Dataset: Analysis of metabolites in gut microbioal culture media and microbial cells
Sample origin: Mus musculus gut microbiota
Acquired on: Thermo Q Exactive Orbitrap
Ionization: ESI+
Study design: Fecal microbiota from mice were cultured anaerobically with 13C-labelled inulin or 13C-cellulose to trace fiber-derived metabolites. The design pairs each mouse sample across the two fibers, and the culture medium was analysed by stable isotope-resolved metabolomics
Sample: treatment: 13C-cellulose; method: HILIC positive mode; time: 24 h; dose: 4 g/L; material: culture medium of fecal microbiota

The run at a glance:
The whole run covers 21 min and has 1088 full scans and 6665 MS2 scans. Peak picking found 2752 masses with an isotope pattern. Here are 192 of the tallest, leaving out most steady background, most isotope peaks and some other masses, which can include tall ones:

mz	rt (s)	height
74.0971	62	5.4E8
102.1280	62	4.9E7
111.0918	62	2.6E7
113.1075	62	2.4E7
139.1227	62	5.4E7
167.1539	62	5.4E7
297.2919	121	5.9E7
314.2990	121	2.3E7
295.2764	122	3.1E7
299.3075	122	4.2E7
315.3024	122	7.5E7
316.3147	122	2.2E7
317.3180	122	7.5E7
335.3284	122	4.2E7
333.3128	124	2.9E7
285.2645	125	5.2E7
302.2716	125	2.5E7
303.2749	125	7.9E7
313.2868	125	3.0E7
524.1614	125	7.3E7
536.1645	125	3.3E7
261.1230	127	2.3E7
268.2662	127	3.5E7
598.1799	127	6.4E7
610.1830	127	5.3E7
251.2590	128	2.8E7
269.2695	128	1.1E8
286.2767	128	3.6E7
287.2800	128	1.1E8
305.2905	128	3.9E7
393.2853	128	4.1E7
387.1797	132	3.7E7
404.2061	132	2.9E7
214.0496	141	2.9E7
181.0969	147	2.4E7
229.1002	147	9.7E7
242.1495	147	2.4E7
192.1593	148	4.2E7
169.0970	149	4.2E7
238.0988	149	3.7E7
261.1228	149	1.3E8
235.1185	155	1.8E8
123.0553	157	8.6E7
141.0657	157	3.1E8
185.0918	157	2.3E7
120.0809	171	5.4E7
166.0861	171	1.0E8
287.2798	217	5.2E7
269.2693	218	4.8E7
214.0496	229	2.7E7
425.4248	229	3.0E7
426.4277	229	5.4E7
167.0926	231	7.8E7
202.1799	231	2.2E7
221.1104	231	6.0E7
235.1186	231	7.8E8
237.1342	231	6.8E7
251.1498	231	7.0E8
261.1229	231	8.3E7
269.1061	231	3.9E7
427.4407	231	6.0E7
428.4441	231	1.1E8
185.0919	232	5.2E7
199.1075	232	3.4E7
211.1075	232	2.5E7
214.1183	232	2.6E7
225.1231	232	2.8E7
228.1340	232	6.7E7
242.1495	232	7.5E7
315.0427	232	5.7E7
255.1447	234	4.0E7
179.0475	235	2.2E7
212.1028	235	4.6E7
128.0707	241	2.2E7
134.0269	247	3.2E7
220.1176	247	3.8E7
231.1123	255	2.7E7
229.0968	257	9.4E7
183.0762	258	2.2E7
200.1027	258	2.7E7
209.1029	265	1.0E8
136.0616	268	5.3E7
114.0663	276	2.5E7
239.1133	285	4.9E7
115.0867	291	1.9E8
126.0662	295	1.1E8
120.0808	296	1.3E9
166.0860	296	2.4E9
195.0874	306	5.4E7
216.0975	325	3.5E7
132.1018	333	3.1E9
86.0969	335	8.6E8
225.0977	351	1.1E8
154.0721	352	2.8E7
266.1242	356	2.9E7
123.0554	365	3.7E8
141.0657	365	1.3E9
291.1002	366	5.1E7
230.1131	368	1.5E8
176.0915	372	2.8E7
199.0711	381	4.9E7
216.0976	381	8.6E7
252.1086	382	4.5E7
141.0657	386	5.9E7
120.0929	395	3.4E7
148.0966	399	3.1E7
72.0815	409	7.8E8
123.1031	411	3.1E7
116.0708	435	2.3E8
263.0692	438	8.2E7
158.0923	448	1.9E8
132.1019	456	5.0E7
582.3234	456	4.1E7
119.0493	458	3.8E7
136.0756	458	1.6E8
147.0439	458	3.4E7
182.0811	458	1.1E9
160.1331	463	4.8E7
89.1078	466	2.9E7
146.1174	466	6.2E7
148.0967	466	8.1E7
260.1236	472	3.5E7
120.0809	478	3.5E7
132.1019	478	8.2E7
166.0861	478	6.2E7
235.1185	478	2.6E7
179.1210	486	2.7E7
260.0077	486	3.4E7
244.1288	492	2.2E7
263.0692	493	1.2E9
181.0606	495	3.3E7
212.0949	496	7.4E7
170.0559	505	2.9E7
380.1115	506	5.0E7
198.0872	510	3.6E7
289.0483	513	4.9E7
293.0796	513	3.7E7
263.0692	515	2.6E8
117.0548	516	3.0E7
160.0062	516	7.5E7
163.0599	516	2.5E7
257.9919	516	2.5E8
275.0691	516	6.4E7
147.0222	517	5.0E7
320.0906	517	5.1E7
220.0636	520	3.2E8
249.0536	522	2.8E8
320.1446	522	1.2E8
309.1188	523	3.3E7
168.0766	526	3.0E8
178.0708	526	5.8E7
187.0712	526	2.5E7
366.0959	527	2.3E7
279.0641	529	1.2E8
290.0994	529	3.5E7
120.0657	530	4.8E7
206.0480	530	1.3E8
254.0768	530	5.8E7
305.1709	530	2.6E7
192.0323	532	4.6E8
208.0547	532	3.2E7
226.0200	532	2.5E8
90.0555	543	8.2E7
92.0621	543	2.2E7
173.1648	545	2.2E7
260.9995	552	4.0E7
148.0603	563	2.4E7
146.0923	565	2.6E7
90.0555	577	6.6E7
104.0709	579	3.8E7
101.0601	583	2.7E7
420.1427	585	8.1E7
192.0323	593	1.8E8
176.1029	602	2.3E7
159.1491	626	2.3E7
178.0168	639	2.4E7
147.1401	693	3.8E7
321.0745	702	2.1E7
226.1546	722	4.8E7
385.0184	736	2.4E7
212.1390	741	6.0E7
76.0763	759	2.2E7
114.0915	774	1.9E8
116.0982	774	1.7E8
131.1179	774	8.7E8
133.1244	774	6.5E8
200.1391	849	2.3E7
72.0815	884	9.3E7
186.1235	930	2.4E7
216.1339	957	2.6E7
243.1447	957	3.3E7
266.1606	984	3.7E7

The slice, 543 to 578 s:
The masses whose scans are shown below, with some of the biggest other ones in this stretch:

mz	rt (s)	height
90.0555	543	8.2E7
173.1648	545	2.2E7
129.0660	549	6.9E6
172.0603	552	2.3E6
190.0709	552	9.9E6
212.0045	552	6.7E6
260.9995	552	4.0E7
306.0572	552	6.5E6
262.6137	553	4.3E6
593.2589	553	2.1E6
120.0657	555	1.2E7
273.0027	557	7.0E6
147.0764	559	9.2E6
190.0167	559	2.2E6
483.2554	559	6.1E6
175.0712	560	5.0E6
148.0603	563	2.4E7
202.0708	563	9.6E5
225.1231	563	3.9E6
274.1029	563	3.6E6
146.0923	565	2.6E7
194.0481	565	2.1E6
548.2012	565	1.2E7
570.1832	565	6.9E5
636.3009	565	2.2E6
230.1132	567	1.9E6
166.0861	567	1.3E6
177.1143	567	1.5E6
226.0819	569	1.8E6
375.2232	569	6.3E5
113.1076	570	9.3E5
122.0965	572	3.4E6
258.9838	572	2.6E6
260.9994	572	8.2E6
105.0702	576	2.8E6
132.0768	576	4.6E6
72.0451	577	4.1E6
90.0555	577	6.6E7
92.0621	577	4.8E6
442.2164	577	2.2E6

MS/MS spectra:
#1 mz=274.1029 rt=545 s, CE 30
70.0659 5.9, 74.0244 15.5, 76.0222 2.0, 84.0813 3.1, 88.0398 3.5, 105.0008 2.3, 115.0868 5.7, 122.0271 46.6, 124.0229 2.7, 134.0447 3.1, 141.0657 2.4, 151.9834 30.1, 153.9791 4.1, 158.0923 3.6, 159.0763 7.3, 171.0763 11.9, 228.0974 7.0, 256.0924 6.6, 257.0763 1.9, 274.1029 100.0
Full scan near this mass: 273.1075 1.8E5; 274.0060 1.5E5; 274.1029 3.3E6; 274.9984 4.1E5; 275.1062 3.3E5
The ion is C10H16N3O6+. This scan alone may not settle the call.

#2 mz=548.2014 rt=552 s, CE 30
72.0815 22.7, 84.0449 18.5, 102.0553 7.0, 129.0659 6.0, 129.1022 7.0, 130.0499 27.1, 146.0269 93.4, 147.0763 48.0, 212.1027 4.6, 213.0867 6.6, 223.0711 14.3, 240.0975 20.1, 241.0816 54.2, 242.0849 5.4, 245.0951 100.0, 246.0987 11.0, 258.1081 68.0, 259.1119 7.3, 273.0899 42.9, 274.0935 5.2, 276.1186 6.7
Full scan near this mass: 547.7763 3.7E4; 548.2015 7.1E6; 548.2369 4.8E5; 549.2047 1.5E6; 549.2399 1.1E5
Tentative composition C21H34N5O10S+. (p = 0.78).
Peak assignments: m/z 276.1186 C10H18N3O6+; m/z 258.1081 C10H16N3O5+; m/z 241.0816 C10H13N2O5+; m/z 240.0975 C10H14N3O4+; m/z 223.0711 C10H11N2O4+; m/z 213.0867 C9H13N2O4+; m/z 212.1027 C9H14N3O3+; m/z 147.0763 C5H11N2O3+; m/z 146.0269 C5H8NO2S+; m/z 130.0499 C5H8NO3+; m/z 129.1022 C6H13N2O+; m/z 129.0659 C5H9N2O2+; m/z 102.0553 C4H8NO2+; m/z 84.0449 C4H6NO+; m/z 72.0815 C4H10N+

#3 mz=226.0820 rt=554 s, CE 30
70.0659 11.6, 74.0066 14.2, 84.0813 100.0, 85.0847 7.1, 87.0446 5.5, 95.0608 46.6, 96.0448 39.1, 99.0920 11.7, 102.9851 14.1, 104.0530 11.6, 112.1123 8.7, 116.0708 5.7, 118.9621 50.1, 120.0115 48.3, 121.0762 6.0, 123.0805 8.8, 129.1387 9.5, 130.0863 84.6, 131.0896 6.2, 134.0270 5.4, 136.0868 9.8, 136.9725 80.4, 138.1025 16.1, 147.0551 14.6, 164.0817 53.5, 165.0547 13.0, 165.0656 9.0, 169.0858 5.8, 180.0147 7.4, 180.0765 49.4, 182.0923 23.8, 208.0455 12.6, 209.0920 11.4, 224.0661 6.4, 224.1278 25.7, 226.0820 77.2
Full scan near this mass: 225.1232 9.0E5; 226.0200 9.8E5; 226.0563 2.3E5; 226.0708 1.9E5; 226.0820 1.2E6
C9H12N3O4+; most likely C9H11N3O4 as [M+H]+. No structure assigned. (p = 0.76) The spectrum may be mixed.
Peak assignments: m/z 226.0820 C9H12N3O4+ precursor; m/z 182.0923 C8H12N3O2+ (loss of CO2); m/z 180.0765 C8H10N3O2+ (loss of CH2O2); m/z 165.0656 C8H9N2O2+ (loss of CH3NO2); m/z 164.0817 C8H10N3O+ (loss of CH2O3); m/z 147.0551 C8H7N2O+ (loss of CH5NO3); m/z 138.1025 C7H12N3+ (loss of C2O4); m/z 136.0868 C7H10N3+ (loss of C2H2O4); m/z 130.0863 C6H12NO2+ (loss of C3N2O2); m/z 123.0805 C8H11O+; m/z 121.0762 C7H9N2+; m/z 116.0708 C5H10NO2+; m/z 96.0448 C5H6NO+; m/z 95.0608 C5H7N2+; m/z 87.0446 C4H7O2+; m/z 84.0813 C5H10N+; m/z 70.0659 C4H8N+

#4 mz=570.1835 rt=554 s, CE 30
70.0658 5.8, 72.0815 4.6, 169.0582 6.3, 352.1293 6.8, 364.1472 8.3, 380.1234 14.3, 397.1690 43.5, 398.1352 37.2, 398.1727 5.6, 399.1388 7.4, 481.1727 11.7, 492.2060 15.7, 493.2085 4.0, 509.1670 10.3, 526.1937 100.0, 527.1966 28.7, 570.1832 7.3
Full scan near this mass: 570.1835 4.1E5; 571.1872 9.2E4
C21H33N5NaO10S+; most likely C21H33N5O10S as [M+Na]+. No structure assigned. Another ion of the same compound would help confirm this. (p = 0.72).
Peak assignments: m/z 570.1832 C21H33N5NaO10S+ precursor; m/z 526.1937 C20H33N5NaO8S+ (loss of CO2); m/z 509.1670 C20H30N4NaO8S+ (loss of CH3NO2); m/z 492.2060 C20H31N5NaO8+ (loss of CH2O2S); m/z 481.1727 C19H30N4NaO7S+ (loss of C2H3NO3); m/z 169.0582 C5H10N2NaO3+; m/z 72.0815 C4H10N+; m/z 70.0658 C4H8N+

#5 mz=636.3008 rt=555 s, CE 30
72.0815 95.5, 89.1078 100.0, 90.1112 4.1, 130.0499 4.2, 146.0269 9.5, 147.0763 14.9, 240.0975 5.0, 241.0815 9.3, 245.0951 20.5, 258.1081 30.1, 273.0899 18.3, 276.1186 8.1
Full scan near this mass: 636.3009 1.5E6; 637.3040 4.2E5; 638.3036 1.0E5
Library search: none. Formula: undetermined. Low-mass fragments fit 147.0763 C5H11N2O3+, 89.1078 C4H13N2+, 72.0815 C4H10N+.

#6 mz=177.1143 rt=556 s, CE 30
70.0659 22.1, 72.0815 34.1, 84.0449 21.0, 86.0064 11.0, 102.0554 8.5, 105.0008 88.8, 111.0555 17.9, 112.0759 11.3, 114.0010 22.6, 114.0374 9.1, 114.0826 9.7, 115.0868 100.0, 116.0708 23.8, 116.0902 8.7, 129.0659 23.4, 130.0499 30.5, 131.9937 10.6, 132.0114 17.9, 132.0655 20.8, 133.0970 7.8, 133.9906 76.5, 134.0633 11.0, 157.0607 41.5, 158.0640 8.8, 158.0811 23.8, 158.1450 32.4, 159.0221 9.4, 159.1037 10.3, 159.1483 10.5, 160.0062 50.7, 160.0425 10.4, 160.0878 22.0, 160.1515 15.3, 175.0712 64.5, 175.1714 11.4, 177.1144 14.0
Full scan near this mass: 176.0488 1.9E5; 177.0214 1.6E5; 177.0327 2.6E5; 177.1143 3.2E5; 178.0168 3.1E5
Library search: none. Formula: undetermined. Low-mass fragments fit 112.0759 C6H10NO+, 72.0815 C4H10N+, 70.0659 C4H8N+. Often a marker: 70.0659 (proline immonium); isomers are possible. The spectrum may be mixed.

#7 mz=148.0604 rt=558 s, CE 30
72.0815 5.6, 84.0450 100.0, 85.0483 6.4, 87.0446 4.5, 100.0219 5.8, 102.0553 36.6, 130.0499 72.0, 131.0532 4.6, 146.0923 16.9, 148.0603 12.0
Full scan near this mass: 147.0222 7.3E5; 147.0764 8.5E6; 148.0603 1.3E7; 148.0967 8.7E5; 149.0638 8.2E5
Level 2: glutamic acid | C5H9NO4 | [M+H]+ | NC(CCC(=O)O)C(=O)O No standard was run, so an isomer is possible. Compound class: Organic acids and derivatives > Carboxylic acids and derivatives.
Peak assignments: m/z 148.0603 C5H10NO4+ precursor; m/z 130.0499 C5H8NO3+ (loss of H2O); m/z 102.0553 C4H8NO2+ (loss of CH2O2); m/z 84.0450 C4H6NO+ (loss of CH2O2 + H2O)

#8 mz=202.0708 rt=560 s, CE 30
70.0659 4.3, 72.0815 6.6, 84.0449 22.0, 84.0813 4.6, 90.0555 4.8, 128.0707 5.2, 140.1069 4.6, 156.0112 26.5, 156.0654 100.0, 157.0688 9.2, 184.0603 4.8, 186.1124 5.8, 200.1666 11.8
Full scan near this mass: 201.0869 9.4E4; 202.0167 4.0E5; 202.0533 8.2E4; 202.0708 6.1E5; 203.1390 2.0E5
C8H12NO5+; most likely C8H11NO5 as [M+H]+. No structure assigned. (p = 0.84). Class: Carboxylic acids and derivatives.
Peak assignments: m/z 184.0603 C8H10NO4+ (loss of H2O); m/z 156.0654 C7H10NO3+ (loss of CH2O2); m/z 128.0707 C6H10NO2+ (loss of C2H2O3); m/z 90.0555 C3H8NO2+; m/z 84.0813 C5H10N+; m/z 84.0449 C4H6NO+; m/z 72.0815 C4H10N+; m/z 70.0659 C4H8N+
Possible structures for C8H11NO5 [M+H]+ (probability): 1-(1-carboxyethyl)-5-oxopyrrolidine-2-carboxylic acid, CC(C(=O)O)N1C(=O)CCC1C(=O)O, p=0.43; 1-(2-carboxyethyl)-5-oxopyrrolidine-2-carboxylic acid, O=C(O)CCN1C(=O)CCC1C(=O)O, p=0.05; something else, p=0.52

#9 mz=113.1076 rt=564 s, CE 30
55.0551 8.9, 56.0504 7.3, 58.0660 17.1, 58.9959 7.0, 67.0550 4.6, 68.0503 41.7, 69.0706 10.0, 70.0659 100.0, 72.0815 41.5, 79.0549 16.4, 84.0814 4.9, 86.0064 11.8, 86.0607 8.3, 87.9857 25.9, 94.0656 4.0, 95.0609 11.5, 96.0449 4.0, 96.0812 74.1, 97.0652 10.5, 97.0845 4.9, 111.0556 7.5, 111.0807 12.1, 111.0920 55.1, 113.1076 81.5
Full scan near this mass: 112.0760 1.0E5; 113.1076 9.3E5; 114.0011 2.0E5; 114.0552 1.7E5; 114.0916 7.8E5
The ion is C6H13N2+. (p = 0.98).
Peak assignments: m/z 113.1076 C6H13N2+ precursor; m/z 96.0812 C6H10N+ (loss of NH3); m/z 84.0814 C5H10N+ (loss of CH3N); m/z 72.0815 C4H10N+ (loss of C2H3N); m/z 70.0659 C4H8N+ (loss of C2H5N); m/z 69.0706 C5H9+ (loss of CH4N2); m/z 68.0503 C4H6N+ (loss of C2H7N); m/z 67.0550 C5H7+ (loss of CH6N2); m/z 58.0660 C3H8N+ (loss of C3H5N); m/z 56.0504 C3H6N+ (loss of C3H7N); m/z 55.0551 C4H7+ (loss of C2H6N2)

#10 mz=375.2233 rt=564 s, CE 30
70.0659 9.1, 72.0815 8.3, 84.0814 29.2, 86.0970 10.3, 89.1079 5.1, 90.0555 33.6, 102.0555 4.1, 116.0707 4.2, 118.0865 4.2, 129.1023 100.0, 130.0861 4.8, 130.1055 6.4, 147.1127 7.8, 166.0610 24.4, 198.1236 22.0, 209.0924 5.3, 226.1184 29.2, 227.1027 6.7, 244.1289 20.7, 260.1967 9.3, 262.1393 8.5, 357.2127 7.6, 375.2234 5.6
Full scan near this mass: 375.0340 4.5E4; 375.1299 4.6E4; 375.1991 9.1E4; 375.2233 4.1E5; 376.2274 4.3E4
C16H31N4O6+; most likely C16H30N4O6 as [M+H]+. No structure assigned. (p = 0.98).
Peak assignments: m/z 375.2234 C16H31N4O6+ precursor; m/z 357.2127 C16H29N4O5+ (loss of H2O); m/z 262.1393 C10H20N3O5+; m/z 260.1967 C12H26N3O3+; m/z 244.1289 C10H18N3O4+; m/z 227.1027 C10H15N2O4+; m/z 226.1184 C10H16N3O3+; m/z 198.1236 C9H16N3O2+; m/z 166.0610 C7H8N3O2+; m/z 147.1127 C6H15N2O2+; m/z 130.0861 C6H12NO2+; m/z 129.1023 C6H13N2O+; m/z 118.0865 C5H12NO2+; m/z 116.0707 C5H10NO2+; m/z 102.0555 C4H8NO2+; m/z 90.0555 C3H8NO2+; m/z 89.1079 C4H13N2+; m/z 86.0970 C5H12N+; m/z 84.0814 C5H10N+; m/z 72.0815 C4H10N+; m/z 70.0659 C4H8N+

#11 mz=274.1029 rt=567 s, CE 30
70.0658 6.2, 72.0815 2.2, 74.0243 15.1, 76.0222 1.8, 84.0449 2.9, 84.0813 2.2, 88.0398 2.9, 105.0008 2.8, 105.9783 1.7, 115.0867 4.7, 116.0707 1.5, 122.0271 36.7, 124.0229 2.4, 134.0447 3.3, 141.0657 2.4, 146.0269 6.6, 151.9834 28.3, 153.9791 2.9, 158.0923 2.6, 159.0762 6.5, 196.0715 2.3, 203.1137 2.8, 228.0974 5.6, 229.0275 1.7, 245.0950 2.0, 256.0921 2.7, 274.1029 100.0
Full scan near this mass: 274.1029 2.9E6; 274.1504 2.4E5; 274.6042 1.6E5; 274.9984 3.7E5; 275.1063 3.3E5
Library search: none. Formula: undetermined. Neutral losses: CH2O2 to 228.0974. Low-mass fragments fit 159.0762 C6H11N2O3+, 158.0923 C6H12N3O2+, 141.0657 C6H9N2O2+, 115.0867 C5H11N2O+, 88.0398 C3H6NO2+, 84.0813 C5H10N+, 84.0449 C4H6NO+, 74.0243 C2H4NO2+, 72.0815 C4H10N+, 70.0658 C4H8N+. Often a marker: 70.0658 (proline immonium); isomers are possible.

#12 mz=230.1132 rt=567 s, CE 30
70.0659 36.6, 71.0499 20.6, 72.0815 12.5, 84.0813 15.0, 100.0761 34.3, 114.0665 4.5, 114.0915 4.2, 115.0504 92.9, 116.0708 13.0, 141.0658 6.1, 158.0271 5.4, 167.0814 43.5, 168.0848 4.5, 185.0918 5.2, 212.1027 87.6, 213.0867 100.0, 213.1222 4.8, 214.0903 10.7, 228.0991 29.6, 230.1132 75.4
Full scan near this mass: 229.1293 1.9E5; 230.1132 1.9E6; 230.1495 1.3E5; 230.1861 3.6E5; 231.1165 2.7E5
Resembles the [M+H]+ spectrum of N(delta)-(5-Methyl-4-oxo-2-imidazolin-2-yl)ornithine (CC1N=C(NCCCC(N)C(=O)O)NC1=O, m/z 229.1295); the precursor differs by +O -HN. That gives C9H15N3O4 ([M+H]+). The scaffold is a hypothesis.
Peak assignments: m/z 230.1132 C9H16N3O4+ precursor; m/z 213.0867 C9H13N2O4+ (loss of NH3); m/z 212.1027 C9H14N3O3+ (loss of H2O); m/z 185.0918 C8H13N2O3+ (loss of CH3NO); m/z 167.0814 C8H11N2O2+ (loss of CH5NO2); m/z 116.0708 C5H10NO2+; m/z 115.0504 C4H7N2O2+; m/z 114.0665 C4H8N3O+; m/z 71.0499 C4H7O+; m/z 70.0659 C4H8N+

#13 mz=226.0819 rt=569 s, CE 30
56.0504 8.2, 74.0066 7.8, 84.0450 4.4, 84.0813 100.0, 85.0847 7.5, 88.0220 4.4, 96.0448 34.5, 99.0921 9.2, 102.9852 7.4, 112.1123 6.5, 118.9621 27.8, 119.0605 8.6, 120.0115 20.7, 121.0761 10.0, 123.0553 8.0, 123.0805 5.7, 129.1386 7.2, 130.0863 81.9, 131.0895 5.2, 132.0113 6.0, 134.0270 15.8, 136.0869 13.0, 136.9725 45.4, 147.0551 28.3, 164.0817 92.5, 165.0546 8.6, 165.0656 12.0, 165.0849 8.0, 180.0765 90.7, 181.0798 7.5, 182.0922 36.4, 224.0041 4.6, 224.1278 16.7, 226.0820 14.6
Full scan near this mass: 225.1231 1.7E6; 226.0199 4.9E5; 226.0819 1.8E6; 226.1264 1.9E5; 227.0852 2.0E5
C9H12N3O4+; most likely C9H11N3O4 as [M+H]+. No structure assigned. (p = 0.77).
Peak assignments: m/z 226.0820 C9H12N3O4+ precursor; m/z 182.0922 C8H12N3O2+ (loss of CO2); m/z 180.0765 C8H10N3O2+ (loss of CH2O2); m/z 165.0656 C8H9N2O2+ (loss of CH3NO2); m/z 164.0817 C8H10N3O+ (loss of CH2O3); m/z 147.0551 C8H7N2O+ (loss of CH5NO3); m/z 136.0869 C7H10N3+ (loss of C2H2O4); m/z 130.0863 C6H12NO2+ (loss of C3N2O2); m/z 123.0805 C8H11O+; m/z 123.0553 C6H7N2O+; m/z 121.0761 C7H9N2+; m/z 119.0605 C7H7N2+; m/z 96.0448 C5H6NO+; m/z 84.0813 C5H10N+; m/z 84.0450 C4H6NO+; m/z 56.0504 C3H6N+

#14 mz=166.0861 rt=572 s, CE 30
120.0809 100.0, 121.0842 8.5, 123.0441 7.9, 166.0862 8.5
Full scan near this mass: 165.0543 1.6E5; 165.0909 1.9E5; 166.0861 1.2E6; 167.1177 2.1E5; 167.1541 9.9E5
Phenylalanine, C9H11NO2, [M+H]+, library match (level 2). SMILES NC(Cc1ccccc1)C(=O)O Isomers are not excluded.
Peak assignments: m/z 166.0862 C9H12NO2+ precursor; m/z 120.0809 C8H10N+ (loss of CH2O2)

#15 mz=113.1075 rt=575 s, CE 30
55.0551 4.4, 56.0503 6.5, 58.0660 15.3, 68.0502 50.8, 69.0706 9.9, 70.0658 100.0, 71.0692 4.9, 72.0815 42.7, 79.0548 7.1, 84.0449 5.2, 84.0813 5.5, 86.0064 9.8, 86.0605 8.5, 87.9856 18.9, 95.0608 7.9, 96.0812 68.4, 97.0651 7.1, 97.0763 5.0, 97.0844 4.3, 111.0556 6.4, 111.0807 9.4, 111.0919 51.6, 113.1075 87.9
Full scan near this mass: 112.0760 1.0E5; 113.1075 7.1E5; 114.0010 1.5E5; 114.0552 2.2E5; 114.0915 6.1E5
The ion is C6H13N2+. (p = 0.98).
Peak assignments: m/z 113.1075 C6H13N2+ precursor; m/z 97.0763 C5H9N2+ (loss of CH4); m/z 96.0812 C6H10N+ (loss of NH3); m/z 84.0813 C5H10N+ (loss of CH3N); m/z 72.0815 C4H10N+ (loss of C2H3N); m/z 70.0658 C4H8N+ (loss of C2H5N); m/z 69.0706 C5H9+ (loss of CH4N2); m/z 68.0502 C4H6N+ (loss of C2H7N); m/z 58.0660 C3H8N+ (loss of C3H5N); m/z 56.0503 C3H6N+ (loss of C3H7N); m/z 55.0551 C4H7+ (loss of C2H6N2)

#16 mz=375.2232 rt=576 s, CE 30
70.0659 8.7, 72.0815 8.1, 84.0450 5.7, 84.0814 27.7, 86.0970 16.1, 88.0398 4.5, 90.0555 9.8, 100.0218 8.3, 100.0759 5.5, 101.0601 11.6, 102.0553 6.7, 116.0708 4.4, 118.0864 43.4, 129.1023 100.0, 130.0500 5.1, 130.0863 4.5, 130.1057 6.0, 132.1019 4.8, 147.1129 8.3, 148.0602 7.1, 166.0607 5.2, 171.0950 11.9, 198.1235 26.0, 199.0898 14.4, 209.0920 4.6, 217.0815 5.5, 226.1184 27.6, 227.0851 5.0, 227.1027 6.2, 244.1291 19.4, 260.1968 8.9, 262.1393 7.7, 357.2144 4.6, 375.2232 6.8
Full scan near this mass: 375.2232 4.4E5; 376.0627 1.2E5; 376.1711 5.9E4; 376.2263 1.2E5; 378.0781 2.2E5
C16H31N4O6+; most likely C16H30N4O6 as [M+H]+. No structure assigned. (p = 0.99).
Peak assignments: m/z 375.2232 C16H31N4O6+ precursor; m/z 357.2144 C16H29N4O5+ (loss of H2O); m/z 262.1393 C10H20N3O5+; m/z 260.1968 C12H26N3O3+; m/z 244.1291 C10H18N3O4+; m/z 227.1027 C10H15N2O4+; m/z 226.1184 C10H16N3O3+; m/z 217.0815 C8H13N2O5+; m/z 198.1235 C9H16N3O2+; m/z 166.0607 C7H8N3O2+; m/z 148.0602 C5H10NO4+; m/z 147.1129 C6H15N2O2+; m/z 132.1019 C6H14NO2+; m/z 130.0863 C6H12NO2+; m/z 130.0500 C5H8NO3+; m/z 129.1023 C6H13N2O+; m/z 118.0864 C5H12NO2+; m/z 116.0708 C5H10NO2+; m/z 102.0553 C4H8NO2+; m/z 101.0601 C5H9O2+; m/z 100.0759 C5H10NO+; m/z 90.0555 C3H8NO2+; m/z 88.0398 C3H6NO2+; m/z 86.0970 C5H12N+; m/z 84.0814 C5H10N+; m/z 84.0450 C4H6NO+; m/z 72.0815 C4H10N+; m/z 70.0659 C4H8N+

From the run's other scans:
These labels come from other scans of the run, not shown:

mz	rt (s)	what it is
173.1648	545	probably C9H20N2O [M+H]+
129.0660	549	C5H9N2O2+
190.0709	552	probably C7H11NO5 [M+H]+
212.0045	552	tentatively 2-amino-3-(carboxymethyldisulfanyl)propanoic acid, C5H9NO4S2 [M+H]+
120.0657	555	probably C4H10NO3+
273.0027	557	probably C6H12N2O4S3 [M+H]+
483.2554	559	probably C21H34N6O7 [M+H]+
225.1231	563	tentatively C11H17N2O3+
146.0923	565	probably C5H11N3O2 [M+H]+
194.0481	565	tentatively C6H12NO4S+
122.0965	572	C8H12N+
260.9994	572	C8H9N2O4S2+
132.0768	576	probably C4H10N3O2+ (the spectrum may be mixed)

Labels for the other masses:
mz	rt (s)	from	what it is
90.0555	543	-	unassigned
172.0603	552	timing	probably [M+H-H2O]+ of the molecule that gives 190.0709 (C7H11NO5)
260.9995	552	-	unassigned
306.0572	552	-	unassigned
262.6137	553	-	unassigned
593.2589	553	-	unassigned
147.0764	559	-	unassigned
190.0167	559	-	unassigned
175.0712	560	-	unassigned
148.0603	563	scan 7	putatively glutamic acid, C5H9NO4 [M+H]+
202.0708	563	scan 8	probably C8H11NO5 [M+H]+
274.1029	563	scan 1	probably C10H16N3O6+
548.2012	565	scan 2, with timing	probably [M+H]+ of the molecule that gives 570.1832 (C21H33N5O10S)
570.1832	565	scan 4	probably C21H33N5O10S [M+Na]+
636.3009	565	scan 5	unassigned
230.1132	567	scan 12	probably C9H15N3O4 [M+H]+
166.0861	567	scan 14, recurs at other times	putatively Phenylalanine, C9H11NO2 [M+H]+ (perhaps background, or a peak's tail)
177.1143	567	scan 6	unassigned
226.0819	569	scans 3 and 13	probably C9H11N3O4 [M+H]+ (the spectrum may be mixed)
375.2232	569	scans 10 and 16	probably C16H30N4O6 [M+H]+
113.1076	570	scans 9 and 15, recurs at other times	C6H13N2+ (perhaps background, or a peak's tail)
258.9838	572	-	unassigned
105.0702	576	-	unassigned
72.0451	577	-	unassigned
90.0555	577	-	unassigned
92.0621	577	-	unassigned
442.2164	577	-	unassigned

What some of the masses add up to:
- At 552 s, 2 masses probably come from one molecule, C7H11NO5: 190.0709 [M+H]+ and 172.0603 [M+H-H2O]+.
- At 565 s, 2 masses probably come from one molecule, C21H33N5O10S: 570.1832 [M+Na]+ and 548.2012 [M+H]+.